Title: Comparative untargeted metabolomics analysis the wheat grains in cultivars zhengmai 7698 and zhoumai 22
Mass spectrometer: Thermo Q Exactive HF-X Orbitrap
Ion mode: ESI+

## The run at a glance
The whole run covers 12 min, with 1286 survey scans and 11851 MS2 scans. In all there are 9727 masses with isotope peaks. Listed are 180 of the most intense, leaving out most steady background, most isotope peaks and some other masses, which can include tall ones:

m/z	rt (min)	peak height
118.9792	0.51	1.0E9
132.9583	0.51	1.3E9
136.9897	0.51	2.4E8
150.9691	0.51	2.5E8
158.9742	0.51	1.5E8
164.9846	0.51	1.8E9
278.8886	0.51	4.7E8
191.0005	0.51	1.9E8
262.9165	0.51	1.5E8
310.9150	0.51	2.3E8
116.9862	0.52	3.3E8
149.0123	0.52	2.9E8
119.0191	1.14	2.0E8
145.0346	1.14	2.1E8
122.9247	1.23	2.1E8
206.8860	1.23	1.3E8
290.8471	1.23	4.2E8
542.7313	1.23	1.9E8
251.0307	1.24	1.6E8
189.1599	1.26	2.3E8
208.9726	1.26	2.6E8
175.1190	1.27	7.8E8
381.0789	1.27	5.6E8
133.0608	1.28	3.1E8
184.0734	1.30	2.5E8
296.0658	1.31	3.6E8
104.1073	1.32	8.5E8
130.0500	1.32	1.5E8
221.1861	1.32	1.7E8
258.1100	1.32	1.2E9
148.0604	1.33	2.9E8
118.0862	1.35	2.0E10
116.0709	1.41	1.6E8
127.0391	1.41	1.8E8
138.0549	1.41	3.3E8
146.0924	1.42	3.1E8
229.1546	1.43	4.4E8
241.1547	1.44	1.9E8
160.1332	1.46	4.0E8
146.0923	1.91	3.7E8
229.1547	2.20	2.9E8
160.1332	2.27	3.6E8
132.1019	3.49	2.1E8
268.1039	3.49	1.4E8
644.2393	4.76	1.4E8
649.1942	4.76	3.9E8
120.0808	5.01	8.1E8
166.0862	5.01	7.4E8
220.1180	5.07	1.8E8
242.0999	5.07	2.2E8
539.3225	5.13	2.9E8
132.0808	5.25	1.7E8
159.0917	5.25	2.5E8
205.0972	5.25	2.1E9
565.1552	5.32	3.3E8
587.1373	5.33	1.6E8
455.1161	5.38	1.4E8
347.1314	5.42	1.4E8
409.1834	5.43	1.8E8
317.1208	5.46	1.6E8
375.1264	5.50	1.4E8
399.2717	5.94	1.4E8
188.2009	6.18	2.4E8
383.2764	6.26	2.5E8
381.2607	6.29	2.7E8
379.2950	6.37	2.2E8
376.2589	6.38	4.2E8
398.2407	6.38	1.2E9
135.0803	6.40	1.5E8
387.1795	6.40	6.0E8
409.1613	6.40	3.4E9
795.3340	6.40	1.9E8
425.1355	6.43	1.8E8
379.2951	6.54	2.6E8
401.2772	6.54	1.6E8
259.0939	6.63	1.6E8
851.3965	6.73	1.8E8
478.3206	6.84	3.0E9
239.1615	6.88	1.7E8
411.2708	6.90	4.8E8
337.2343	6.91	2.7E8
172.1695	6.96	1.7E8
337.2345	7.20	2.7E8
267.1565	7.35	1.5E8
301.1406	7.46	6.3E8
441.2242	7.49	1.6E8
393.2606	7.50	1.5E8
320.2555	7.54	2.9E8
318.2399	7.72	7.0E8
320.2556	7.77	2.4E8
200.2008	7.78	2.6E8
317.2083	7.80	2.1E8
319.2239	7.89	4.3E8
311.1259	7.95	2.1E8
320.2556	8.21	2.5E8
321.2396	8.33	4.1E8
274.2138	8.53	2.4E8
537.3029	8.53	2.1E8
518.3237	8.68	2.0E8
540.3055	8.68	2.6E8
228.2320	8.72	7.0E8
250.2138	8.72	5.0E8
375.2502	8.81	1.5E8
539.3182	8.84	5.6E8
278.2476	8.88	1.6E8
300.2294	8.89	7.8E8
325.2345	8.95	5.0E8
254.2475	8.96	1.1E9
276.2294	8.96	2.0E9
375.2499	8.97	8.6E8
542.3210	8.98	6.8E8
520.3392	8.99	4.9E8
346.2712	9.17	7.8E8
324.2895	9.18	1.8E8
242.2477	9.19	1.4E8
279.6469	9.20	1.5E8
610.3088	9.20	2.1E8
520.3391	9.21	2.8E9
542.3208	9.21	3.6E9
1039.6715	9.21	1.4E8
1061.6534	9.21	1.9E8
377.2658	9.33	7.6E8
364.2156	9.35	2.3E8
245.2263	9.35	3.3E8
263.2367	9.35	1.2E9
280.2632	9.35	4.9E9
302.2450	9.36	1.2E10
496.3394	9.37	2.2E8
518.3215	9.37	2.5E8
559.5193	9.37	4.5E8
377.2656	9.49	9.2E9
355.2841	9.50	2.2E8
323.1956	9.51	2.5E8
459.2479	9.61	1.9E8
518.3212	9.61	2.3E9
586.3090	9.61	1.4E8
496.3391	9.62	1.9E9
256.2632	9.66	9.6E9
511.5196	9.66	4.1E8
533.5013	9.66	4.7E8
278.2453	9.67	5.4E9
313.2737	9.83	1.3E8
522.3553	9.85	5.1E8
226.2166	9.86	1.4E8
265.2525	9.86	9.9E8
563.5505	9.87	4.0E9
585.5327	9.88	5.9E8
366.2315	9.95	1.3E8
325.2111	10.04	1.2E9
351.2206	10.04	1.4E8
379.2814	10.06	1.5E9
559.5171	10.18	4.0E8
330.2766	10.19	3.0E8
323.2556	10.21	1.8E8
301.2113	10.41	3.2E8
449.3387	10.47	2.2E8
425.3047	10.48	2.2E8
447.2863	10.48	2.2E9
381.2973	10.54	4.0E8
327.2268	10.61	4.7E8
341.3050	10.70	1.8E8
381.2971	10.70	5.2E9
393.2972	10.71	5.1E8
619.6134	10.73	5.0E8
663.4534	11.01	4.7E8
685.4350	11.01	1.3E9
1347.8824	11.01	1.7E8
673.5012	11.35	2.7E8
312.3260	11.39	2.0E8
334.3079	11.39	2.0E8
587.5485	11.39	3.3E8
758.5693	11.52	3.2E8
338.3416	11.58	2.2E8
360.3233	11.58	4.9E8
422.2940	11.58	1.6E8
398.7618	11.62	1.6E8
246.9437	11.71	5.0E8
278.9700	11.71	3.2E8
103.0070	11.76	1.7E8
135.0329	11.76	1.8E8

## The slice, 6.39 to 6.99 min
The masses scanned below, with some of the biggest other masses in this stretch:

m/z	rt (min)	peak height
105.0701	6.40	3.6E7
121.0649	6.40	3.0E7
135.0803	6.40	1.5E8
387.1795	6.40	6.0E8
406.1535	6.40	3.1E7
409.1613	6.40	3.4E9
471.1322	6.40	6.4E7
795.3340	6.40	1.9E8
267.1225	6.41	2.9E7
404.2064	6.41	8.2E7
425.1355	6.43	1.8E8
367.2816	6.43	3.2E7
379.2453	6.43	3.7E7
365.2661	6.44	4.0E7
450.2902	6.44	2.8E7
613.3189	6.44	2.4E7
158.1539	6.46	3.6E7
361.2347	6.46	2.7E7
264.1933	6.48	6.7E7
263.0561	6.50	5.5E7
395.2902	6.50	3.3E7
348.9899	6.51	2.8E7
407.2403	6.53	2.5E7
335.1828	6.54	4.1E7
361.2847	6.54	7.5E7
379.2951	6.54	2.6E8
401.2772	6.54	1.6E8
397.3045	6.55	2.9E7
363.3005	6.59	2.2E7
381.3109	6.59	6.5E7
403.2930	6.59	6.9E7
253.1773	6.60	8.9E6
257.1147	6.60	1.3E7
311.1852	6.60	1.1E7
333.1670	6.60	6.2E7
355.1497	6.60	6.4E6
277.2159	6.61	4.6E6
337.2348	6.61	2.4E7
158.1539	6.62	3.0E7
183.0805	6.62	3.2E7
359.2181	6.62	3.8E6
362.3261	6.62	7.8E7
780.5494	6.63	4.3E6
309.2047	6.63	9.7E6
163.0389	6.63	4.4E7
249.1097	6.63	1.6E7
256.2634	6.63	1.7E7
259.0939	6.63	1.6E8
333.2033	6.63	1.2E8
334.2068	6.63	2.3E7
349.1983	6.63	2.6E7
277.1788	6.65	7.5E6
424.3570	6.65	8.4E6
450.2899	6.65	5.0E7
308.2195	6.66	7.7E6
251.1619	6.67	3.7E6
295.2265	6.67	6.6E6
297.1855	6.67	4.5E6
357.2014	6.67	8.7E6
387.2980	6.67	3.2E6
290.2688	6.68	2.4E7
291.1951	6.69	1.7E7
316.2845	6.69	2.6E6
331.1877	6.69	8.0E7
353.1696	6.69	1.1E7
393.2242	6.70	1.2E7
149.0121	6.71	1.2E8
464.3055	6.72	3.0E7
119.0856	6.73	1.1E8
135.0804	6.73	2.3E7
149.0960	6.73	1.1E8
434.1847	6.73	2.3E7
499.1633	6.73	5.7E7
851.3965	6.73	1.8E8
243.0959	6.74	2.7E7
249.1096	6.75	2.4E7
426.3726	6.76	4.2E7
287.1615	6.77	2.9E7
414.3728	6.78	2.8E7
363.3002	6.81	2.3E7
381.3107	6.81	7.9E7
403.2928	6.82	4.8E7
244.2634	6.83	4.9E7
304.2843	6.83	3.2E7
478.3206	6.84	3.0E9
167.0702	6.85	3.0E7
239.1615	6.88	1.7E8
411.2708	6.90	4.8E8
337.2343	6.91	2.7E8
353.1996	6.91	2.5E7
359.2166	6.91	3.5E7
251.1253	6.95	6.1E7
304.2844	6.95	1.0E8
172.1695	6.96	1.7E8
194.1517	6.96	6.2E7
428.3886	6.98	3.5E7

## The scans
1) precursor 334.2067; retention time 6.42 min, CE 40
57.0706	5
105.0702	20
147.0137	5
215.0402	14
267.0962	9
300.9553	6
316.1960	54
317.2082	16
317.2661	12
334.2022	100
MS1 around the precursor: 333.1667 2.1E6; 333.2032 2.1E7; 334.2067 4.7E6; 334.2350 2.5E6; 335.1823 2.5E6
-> Losses from the precursor: H2O to 316.1960. By mass alone: 105.0702 C8H9+, 57.0706 C4H9+.

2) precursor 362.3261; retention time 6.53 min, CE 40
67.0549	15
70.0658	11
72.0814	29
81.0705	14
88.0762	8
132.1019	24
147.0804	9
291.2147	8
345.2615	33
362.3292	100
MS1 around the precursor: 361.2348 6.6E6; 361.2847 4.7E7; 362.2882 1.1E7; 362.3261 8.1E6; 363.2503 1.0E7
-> C20H44NO4+; most likely C20H44NO4 as [M]+. No structure assigned. Class: Organooxygen compounds. A better scan would help confirm this. The spectrum may be mixed.
Peak formulas, by exact mass:
67.0549 = C5H7+
70.0658 = C4H8N+
72.0814 = C4H10N+
81.0705 = C6H9+
88.0762 = C4H10NO+
132.1019 = C6H14NO2+
362.3292 = C20H44NO4+ (precursor)
Candidates for C20H44NO4 [M]+, with the chance of each:
0.17 CCCCCCCCCCCC[N+](CCO)(CCO)CCOCCO (in silico)
0.83 not listed

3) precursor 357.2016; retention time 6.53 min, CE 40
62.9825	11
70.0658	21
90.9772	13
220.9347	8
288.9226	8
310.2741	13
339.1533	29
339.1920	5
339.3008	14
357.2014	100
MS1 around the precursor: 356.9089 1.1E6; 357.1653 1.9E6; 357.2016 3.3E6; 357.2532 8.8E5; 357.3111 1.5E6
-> By mass alone: 70.0658 C4H8N+. The spectrum may be mixed.

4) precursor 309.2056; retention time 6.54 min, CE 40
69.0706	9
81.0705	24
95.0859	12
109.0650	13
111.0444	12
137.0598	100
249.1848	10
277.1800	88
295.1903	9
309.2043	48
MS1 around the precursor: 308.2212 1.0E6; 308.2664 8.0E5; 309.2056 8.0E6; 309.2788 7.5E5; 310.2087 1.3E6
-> Composition C18H29O4+; not identified further.
Peak formulas, by exact mass:
69.0706 = C5H9+
81.0705 = C6H9+
95.0859 = C7H11+
109.0650 = C7H9O+
111.0444 = C6H7O2+
137.0598 = C8H9O2+
249.1848 = C16H25O2+
277.1800 = C17H25O3+
295.1903 = C17H27O4+
309.2043 = C18H29O4+ (precursor)

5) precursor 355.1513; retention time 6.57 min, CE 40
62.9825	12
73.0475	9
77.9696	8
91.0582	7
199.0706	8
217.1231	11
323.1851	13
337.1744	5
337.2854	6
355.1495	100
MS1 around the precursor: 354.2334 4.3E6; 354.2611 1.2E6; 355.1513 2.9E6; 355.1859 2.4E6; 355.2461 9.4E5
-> No confident match or formula. The spectrum may be mixed.

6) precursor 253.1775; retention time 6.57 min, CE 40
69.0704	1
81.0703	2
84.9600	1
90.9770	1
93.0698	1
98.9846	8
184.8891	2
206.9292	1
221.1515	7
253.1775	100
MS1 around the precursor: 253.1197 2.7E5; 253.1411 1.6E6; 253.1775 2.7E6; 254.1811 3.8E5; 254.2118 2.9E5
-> Losses from the precursor: CH4O to 221.1515. By mass alone: 69.0704 C5H9+.

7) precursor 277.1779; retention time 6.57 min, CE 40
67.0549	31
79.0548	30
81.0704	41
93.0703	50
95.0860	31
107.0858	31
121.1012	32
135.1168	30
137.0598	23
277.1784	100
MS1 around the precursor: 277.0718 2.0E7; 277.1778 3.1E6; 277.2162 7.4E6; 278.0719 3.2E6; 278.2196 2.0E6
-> Ion formula probably C15H26NaO3+. The spectrum may be mixed.
Peak formulas, by exact mass:
67.0549 = C5H7+
79.0548 = C6H7+
81.0704 = C6H9+
93.0703 = C7H9+
95.0860 = C7H11+
107.0858 = C8H11+
121.1012 = C9H13+
135.1168 = C10H15+
137.0598 = C8H9O2+
277.1784 = C15H26NaO3+ (precursor)

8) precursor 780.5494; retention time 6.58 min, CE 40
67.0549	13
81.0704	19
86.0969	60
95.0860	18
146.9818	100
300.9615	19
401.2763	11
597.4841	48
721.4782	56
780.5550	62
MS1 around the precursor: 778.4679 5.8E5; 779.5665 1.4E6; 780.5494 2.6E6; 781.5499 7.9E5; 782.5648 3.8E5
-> C42H80NNaO8P+; most likely C42H80NO8P as [M+Na]+. No structure assigned. Class: Glycerophospholipids.
Peak formulas, by exact mass:
67.0549 = C5H7+
81.0704 = C6H9+
86.0969 = C5H12N+
95.0860 = C7H11+
146.9818 = C2H5NaO4P+
721.4782 = C39H71NaO8P+
780.5550 = C42H80NNaO8P+ (precursor)

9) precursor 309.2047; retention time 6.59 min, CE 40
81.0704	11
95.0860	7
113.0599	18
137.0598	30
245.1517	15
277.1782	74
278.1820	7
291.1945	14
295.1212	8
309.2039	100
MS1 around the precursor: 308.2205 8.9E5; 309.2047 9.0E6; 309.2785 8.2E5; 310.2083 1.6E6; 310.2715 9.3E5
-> Losses from the precursor: H2O to 291.1945, CH4O to 277.1782. By mass alone: 113.0599 C6H9O2+, 95.0860 C7H11+, 81.0704 C6H9+.

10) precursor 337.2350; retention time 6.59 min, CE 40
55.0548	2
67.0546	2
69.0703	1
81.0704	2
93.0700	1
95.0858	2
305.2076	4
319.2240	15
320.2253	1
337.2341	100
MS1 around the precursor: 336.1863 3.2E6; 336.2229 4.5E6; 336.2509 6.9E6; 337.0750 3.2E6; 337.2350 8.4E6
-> C18H34NaO4+; most likely C18H34O4 as [M+Na]+. No structure assigned.
Peak formulas, by exact mass:
55.0548 = C4H7+
67.0546 = C5H7+
69.0703 = C5H9+
81.0704 = C6H9+
93.0700 = C7H9+
95.0858 = C7H11+
319.2240 = C18H32NaO3+
337.2341 = C18H34NaO4+ (precursor)

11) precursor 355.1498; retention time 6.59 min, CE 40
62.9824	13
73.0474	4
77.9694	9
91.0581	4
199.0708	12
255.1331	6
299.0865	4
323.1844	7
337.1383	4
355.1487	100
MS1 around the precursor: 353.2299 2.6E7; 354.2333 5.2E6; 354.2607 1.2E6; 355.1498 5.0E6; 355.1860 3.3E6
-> Unknown. The spectrum may be mixed.

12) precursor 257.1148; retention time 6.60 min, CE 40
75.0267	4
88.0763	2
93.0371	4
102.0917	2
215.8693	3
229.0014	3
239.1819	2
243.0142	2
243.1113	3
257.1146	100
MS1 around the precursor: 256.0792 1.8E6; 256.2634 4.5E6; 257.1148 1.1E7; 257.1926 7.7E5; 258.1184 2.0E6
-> By mass alone: 102.0917 C5H12NO+, 88.0763 C4H10NO+.

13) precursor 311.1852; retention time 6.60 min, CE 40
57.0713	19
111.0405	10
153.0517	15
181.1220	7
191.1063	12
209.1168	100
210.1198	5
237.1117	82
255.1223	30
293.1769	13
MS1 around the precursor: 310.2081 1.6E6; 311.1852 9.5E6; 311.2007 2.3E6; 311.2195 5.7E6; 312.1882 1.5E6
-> C17H27O5+; most likely C17H26O5 as [M+H]+. No structure assigned. The spectrum may be mixed.

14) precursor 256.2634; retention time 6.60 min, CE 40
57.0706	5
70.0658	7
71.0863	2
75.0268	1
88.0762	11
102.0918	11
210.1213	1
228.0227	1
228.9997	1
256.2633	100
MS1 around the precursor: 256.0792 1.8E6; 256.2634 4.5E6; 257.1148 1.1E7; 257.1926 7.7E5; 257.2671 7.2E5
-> [M+H]+ of C16H33NO; a weak lead is 4-Dodecylmorpholine, CCCCCCCCCCCCN1CCOCC1 or something close to it. Class: Organonitrogen compounds.
Peak formulas, by exact mass:
57.0706 = C4H9+
70.0658 = C4H8N+
71.0863 = C5H11+
88.0762 = C4H10NO+
102.0918 = C5H12NO+
256.2633 = C16H34NO+ (precursor)

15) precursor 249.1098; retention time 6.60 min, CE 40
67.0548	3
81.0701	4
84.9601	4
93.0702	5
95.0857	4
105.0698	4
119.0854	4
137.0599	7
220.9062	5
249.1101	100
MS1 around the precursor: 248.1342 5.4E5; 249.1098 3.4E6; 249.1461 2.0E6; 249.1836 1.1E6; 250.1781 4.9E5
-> By mass alone: 119.0854 C9H11+, 105.0698 C8H9+, 95.0857 C7H11+, 93.0702 C7H9+, 81.0701 C6H9+, 67.0548 C5H7+. The spectrum may be mixed.

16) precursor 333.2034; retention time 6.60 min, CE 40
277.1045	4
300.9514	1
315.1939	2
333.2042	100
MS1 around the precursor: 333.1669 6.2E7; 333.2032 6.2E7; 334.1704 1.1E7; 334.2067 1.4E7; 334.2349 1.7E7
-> Composition C18H30NaO4+; not identified further. This ion alone may not settle the call. The spectrum may be mixed.

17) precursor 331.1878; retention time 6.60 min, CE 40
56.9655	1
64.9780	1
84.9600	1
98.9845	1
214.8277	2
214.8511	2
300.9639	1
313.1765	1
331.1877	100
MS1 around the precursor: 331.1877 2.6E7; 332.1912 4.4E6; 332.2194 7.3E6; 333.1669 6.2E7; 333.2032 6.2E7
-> Ion formula probably C18H28NaO4+. A better scan would help confirm this.

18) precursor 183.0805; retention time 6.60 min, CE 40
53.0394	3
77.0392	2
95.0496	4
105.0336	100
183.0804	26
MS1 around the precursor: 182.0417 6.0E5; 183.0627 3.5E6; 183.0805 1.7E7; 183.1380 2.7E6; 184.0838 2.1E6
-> Composition C13H11O+; not identified further. Class: Benzene and substituted derivatives.
Peak formulas, by exact mass:
105.0336 = C7H5O+
183.0804 = C13H11O+ (precursor)

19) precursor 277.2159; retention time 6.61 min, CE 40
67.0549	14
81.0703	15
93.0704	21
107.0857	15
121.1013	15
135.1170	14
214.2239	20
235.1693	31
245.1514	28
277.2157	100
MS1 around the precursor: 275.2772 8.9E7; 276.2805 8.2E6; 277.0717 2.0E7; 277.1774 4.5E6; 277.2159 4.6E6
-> Composition C18H29O2+; not identified further.
Peak formulas, by exact mass:
67.0549 = C5H7+
81.0703 = C6H9+
93.0704 = C7H9+
107.0857 = C8H11+
121.1013 = C9H13+
135.1170 = C10H15+
235.1693 = C15H23O2+
277.2157 = C18H29O2+ (precursor)

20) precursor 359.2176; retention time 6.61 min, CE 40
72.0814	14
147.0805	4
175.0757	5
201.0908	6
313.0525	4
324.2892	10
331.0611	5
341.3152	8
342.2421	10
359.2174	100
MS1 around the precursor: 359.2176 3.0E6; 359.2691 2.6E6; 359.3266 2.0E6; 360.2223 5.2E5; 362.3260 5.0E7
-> Appears at about the same time as scan 10, and together they fit one molecule, C18H34O4, as [M+Na]+ there and [M+2Na-H]+ here. Without that clue: By mass alone: 72.0814 C4H10N+. The spectrum may be mixed.

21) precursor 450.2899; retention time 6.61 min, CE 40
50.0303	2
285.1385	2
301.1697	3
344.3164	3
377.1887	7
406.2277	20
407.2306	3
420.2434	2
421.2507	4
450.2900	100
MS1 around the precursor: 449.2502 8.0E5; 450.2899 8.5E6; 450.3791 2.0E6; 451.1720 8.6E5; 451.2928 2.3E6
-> Composition C31H36N3+; not identified further. Class: Benzene and substituted derivatives.
Peak formulas, by exact mass:
285.1385 = C20H17N2+
301.1697 = C21H21N2+
406.2277 = C28H28N3+
420.2434 = C29H30N3+
421.2507 = C29H31N3+•
450.2900 = C31H36N3+ (precursor)

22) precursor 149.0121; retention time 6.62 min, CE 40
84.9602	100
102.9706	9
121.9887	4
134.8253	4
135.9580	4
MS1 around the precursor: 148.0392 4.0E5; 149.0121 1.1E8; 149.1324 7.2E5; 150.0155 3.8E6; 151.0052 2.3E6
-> Reads as inorganic or metal-containing ion.

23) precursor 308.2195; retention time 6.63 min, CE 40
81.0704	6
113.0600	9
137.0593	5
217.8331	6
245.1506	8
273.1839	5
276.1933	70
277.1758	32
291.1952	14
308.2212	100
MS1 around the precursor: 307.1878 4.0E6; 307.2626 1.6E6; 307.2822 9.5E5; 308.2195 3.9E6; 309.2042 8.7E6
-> Composition C16H31NNaO3+; not identified further. This ion alone may not settle the call.
Peak formulas, by exact mass:
81.0704 = C6H9+
113.0600 = C6H9O2+
137.0593 = C8H9O2+
276.1933 = C15H27NNaO2+
308.2212 = C16H31NNaO3+ (precursor)

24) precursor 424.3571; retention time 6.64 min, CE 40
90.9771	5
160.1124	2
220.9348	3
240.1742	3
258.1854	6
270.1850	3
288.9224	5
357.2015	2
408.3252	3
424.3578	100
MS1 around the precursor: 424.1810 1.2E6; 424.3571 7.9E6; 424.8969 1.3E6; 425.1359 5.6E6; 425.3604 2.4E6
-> Composition C29H46NO+; not identified further. This ion alone may not settle the call.
Peak formulas, by exact mass:
160.1124 = C11H14N+
258.1854 = C17H24NO+
270.1850 = C18H24NO+
424.3578 = C29H46NO+ (precursor)

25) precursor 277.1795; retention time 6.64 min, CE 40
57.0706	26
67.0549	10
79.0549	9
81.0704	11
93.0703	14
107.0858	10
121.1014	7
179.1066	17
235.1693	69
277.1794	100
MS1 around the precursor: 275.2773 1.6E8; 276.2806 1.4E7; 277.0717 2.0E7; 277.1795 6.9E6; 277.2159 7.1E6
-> Composition C17H25O3+; not identified further.
Peak formulas, by exact mass:
57.0706 = C4H9+
67.0549 = C5H7+
79.0549 = C6H7+
81.0704 = C6H9+
93.0703 = C7H9+
107.0858 = C8H11+
121.1014 = C9H13+
179.1066 = C11H15O2+
235.1693 = C15H23O2+
277.1794 = C17H25O3+ (precursor)

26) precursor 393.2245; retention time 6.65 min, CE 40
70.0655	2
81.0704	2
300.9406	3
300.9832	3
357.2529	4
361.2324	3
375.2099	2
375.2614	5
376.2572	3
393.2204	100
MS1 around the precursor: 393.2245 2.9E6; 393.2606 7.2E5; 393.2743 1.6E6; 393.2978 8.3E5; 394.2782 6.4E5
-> By mass alone: 81.0704 C6H9+, 70.0655 C4H8N+. The spectrum may be mixed.

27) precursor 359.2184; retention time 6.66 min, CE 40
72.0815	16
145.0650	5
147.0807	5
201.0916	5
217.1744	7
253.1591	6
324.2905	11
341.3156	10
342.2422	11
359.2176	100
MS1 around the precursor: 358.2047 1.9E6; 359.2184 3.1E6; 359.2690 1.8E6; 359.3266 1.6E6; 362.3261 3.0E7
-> Elutes with scan 10, and the two masses fit one molecule, C18H34O4, as [M+Na]+ there and [M+2Na-H]+ here. Without that clue: By mass alone: 72.0815 C4H10N+. The spectrum may be mixed.

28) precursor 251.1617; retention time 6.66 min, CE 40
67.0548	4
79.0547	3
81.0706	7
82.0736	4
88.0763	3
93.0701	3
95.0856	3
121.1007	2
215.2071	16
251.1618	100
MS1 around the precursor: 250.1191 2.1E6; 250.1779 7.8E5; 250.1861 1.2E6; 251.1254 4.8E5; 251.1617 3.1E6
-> By mass alone: 95.0856 C7H11+, 88.0763 C4H10NO+, 81.0706 C6H9+, 67.0548 C5H7+.

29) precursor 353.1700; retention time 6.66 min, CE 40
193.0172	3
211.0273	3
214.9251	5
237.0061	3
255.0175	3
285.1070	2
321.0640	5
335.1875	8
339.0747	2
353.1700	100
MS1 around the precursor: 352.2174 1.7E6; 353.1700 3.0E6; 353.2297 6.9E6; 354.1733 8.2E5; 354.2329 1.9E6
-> Not annotated. The spectrum may be mixed.

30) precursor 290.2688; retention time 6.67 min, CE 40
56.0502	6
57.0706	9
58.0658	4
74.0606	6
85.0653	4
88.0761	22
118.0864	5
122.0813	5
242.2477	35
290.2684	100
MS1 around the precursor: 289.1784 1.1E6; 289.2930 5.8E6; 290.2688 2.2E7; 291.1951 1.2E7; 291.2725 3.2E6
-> Composition C16H36NO3+; not identified further. Class: Organonitrogen compounds.
Peak formulas, by exact mass:
56.0502 = C3H6N+
57.0706 = C4H9+
58.0658 = C3H8N+
74.0606 = C3H8NO+
85.0653 = C5H9O+
88.0761 = C4H10NO+
118.0864 = C5H12NO2+
122.0813 = C4H12NO3+
242.2477 = C15H32NO+
290.2684 = C16H36NO3+ (precursor)

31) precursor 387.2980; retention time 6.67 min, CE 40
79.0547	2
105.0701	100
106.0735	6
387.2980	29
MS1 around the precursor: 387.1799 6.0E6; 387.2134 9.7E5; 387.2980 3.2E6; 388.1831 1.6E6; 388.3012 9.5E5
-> By mass alone: 105.0701 C8H9+. Candidate ion formulas, none certain: C22H40N2NaO2+, score 0.23. The spectrum may be mixed.

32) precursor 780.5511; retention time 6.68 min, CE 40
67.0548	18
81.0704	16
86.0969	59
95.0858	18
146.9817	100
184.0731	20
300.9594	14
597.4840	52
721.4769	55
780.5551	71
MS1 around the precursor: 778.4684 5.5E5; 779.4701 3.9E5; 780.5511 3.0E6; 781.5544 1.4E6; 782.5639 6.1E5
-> C42H80NNaO8P+; most likely C42H80NO8P as [M+Na]+. No structure assigned. Class: Glycerophospholipids.
Peak formulas, by exact mass:
67.0548 = C5H7+
81.0704 = C6H9+
86.0969 = C5H12N+
95.0858 = C7H11+
146.9817 = C2H5NaO4P+
721.4769 = C39H71NaO8P+
780.5551 = C42H80NNaO8P+ (precursor)

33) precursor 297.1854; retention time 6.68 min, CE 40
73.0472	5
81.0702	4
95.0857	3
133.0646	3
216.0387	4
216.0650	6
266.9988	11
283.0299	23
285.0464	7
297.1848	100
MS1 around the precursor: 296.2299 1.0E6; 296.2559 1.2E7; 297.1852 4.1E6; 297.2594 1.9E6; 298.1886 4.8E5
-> Ion formula probably C20H25O2+. This spectrum alone may not be enough to confirm it.

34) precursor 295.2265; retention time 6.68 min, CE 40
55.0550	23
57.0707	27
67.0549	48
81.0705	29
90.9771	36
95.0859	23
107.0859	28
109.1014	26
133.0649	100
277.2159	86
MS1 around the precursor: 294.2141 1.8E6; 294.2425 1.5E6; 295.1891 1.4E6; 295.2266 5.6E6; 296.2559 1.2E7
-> Composition C18H31O3+; not identified further.
Peak formulas, by exact mass:
55.0550 = C4H7+
57.0707 = C4H9+
67.0549 = C5H7+
81.0705 = C6H9+
95.0859 = C7H11+
107.0859 = C8H11+
109.1014 = C8H13+
133.0649 = C9H9O+
277.2159 = C18H29O2+

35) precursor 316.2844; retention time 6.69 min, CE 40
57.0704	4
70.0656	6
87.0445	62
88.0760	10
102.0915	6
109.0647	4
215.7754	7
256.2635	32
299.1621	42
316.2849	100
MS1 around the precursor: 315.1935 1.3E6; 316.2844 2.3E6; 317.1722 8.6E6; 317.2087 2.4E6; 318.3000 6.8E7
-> Composition C18H38NO3+; not identified further.
Peak formulas, by exact mass:
57.0704 = C4H9+
70.0656 = C4H8N+
87.0445 = C4H7O2+
88.0760 = C4H10NO+
102.0915 = C5H12NO+
109.0647 = C7H9O+
256.2635 = C16H34NO+
316.2849 = C18H38NO3+ (precursor)
Candidates for C18H37NO3 [M+H]+, with the chance of each:
0.28 2-[dodecyl(2-hydroxyethyl)amino]ethyl acetate, CCCCCCCCCCCCN(CCO)CCOC(C)=O
0.72 not listed

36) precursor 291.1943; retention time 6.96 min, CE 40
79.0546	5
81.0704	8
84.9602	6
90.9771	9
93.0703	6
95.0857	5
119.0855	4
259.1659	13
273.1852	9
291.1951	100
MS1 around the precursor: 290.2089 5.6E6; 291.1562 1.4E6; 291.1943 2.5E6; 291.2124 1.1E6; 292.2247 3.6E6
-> Composition C18H27O3+; not identified further. A better scan would help confirm this. The spectrum may be mixed.
Peak formulas, by exact mass:
79.0546 = C6H7+
81.0704 = C6H9+
93.0703 = C7H9+
95.0857 = C7H11+
119.0855 = C9H11+
273.1852 = C18H25O2+
291.1951 = C18H27O3+ (precursor)

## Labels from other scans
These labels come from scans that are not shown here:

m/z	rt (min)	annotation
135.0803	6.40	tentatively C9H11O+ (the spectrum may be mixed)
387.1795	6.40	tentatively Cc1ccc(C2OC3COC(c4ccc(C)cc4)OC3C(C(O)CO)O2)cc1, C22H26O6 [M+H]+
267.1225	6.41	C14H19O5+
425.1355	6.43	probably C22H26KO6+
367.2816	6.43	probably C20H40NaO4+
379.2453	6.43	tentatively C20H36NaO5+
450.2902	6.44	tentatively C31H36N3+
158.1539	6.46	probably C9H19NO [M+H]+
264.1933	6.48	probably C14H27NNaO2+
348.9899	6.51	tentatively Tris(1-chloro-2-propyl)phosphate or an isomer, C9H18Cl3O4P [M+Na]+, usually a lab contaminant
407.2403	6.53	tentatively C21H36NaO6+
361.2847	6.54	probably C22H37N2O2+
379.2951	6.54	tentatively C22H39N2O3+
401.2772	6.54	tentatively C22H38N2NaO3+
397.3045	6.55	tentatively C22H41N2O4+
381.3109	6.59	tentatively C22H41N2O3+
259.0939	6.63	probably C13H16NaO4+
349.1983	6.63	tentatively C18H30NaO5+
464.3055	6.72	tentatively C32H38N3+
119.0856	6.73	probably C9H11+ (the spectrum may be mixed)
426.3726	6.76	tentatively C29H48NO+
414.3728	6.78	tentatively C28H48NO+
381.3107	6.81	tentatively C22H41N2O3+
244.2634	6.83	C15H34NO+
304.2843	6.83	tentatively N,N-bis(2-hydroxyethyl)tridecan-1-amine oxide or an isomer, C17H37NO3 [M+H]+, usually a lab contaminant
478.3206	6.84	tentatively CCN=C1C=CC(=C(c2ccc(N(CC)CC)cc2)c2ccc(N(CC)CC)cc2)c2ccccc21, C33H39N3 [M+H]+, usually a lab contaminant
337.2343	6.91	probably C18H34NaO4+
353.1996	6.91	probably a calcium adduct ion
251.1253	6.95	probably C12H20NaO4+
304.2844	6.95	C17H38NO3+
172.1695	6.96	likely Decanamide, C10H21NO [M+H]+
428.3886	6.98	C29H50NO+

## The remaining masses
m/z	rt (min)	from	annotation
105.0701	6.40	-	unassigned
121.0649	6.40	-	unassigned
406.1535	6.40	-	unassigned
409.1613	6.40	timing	probably [M+Na]+ of the molecule that gives 387.1795 (C22H26O6)
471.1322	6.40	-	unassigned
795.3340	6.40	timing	probably [2M+Na]+ of the molecule that gives 387.1795 (C22H26O6)
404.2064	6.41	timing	probably [M+NH4]+ of the molecule that gives 387.1795 (C22H26O6)
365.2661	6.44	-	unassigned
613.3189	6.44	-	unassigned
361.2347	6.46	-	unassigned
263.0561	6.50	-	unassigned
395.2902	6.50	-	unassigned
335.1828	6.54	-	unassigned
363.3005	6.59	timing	probably [M+H-H2O]+ of the molecule that gives 381.3109 (tentatively C22H40N2O3)
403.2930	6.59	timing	probably [M+Na]+ of the molecule that gives 381.3109 (tentatively C22H40N2O3)
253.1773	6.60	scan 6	unassigned
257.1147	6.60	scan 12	unassigned
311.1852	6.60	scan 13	probably C17H26O5 [M+H]+ (the spectrum may be mixed)
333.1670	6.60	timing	probably [M+Na]+ of the molecule that gives 311.1852 (C17H26O5)
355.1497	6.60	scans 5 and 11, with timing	probably [M+2Na-H]+ of the molecule that gives 311.1852 (C17H26O5)
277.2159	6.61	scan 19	C18H29O2+
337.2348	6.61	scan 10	probably C18H34O4 [M+Na]+
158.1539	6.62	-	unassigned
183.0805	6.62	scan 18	C13H11O+
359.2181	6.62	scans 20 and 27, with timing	probably [M+2Na-H]+ of the molecule that gives 337.2348 (C18H34O4)
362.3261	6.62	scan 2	probably C20H44NO4 [M]+ (the spectrum may be mixed)
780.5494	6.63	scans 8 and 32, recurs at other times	probably C42H80NO8P [M+Na]+ (perhaps background, or a peak's tail)
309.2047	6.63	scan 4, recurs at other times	C18H29O4+ (perhaps background, or a peak's tail)
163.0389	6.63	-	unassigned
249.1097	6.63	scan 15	unassigned
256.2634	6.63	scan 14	tentatively 4-Dodecylmorpholine or an isomer, C16H33NO [M+H]+, usually a lab contaminant
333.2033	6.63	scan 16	probably C18H30NaO4+ (the spectrum may be mixed)
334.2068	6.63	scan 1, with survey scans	probably an isotope peak of 333.2033
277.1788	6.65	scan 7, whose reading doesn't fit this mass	unassigned
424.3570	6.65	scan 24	probably C29H46NO+
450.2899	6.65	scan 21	C31H36N3+
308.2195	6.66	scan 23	probably C16H31NNaO3+
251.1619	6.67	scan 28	unassigned
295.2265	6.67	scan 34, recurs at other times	C18H31O3+ (perhaps background, or a peak's tail)
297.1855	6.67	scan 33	tentatively C20H25O2+
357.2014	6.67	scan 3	unassigned
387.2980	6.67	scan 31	unassigned
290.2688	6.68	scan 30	C16H36NO3+
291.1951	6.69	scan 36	probably C18H27O3+ (the spectrum may be mixed)
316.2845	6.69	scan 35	C18H38NO3+
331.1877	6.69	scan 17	tentatively C18H28NaO4+
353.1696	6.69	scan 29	unassigned
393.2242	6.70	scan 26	unassigned
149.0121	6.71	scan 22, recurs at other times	probably an inorganic or metal-containing ion (perhaps background, or a peak's tail)
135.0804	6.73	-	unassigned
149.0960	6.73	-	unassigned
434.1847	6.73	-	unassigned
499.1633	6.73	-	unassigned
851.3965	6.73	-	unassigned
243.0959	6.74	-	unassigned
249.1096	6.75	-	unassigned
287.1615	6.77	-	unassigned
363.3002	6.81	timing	probably [M+H-H2O]+ of the molecule that gives 381.3107 (tentatively C22H40N2O3)
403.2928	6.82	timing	probably [M+Na]+ of the molecule that gives 381.3107 (tentatively C22H40N2O3)
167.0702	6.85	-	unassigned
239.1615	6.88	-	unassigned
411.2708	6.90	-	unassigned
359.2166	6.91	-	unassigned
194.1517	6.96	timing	probably [M+Na]+ of the molecule that gives 172.1695 (likely Decanamide)

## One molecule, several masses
- At 6.40 min, 4 masses probably come from one molecule, tentatively Cc1ccc(C2OC3COC(c4ccc(C)cc4)OC3C(C(O)CO)O2)cc1 (C22H26O6): 387.1795 [M+H]+, 409.1613 [M+Na]+, 404.2064 [M+NH4]+ and 795.3340 [2M+Na]+.
- At 6.59 min, 3 masses probably come from one molecule, C22H40N2O3: 381.3109 [M+H]+, 403.2930 [M+Na]+ and 363.3005 [M+H-H2O]+.
- At 6.60 min, 3 masses probably come from one molecule, C17H26O5: 311.1852 [M+H]+, 333.1670 [M+Na]+ and 355.1497 [M+2Na-H]+.
- At 6.61 min, 2 masses probably come from one molecule, C18H34O4: 337.2348 [M+Na]+ and 359.2181 [M+2Na-H]+.
- At 6.81 min, 3 masses probably come from one molecule, C22H40N2O3: 381.3107 [M+H]+, 403.2928 [M+Na]+ and 363.3002 [M+H-H2O]+.
- At 6.96 min, 2 masses probably come from one molecule, likely Decanamide (C10H21NO): 172.1695 [M+H]+ and 194.1517 [M+Na]+.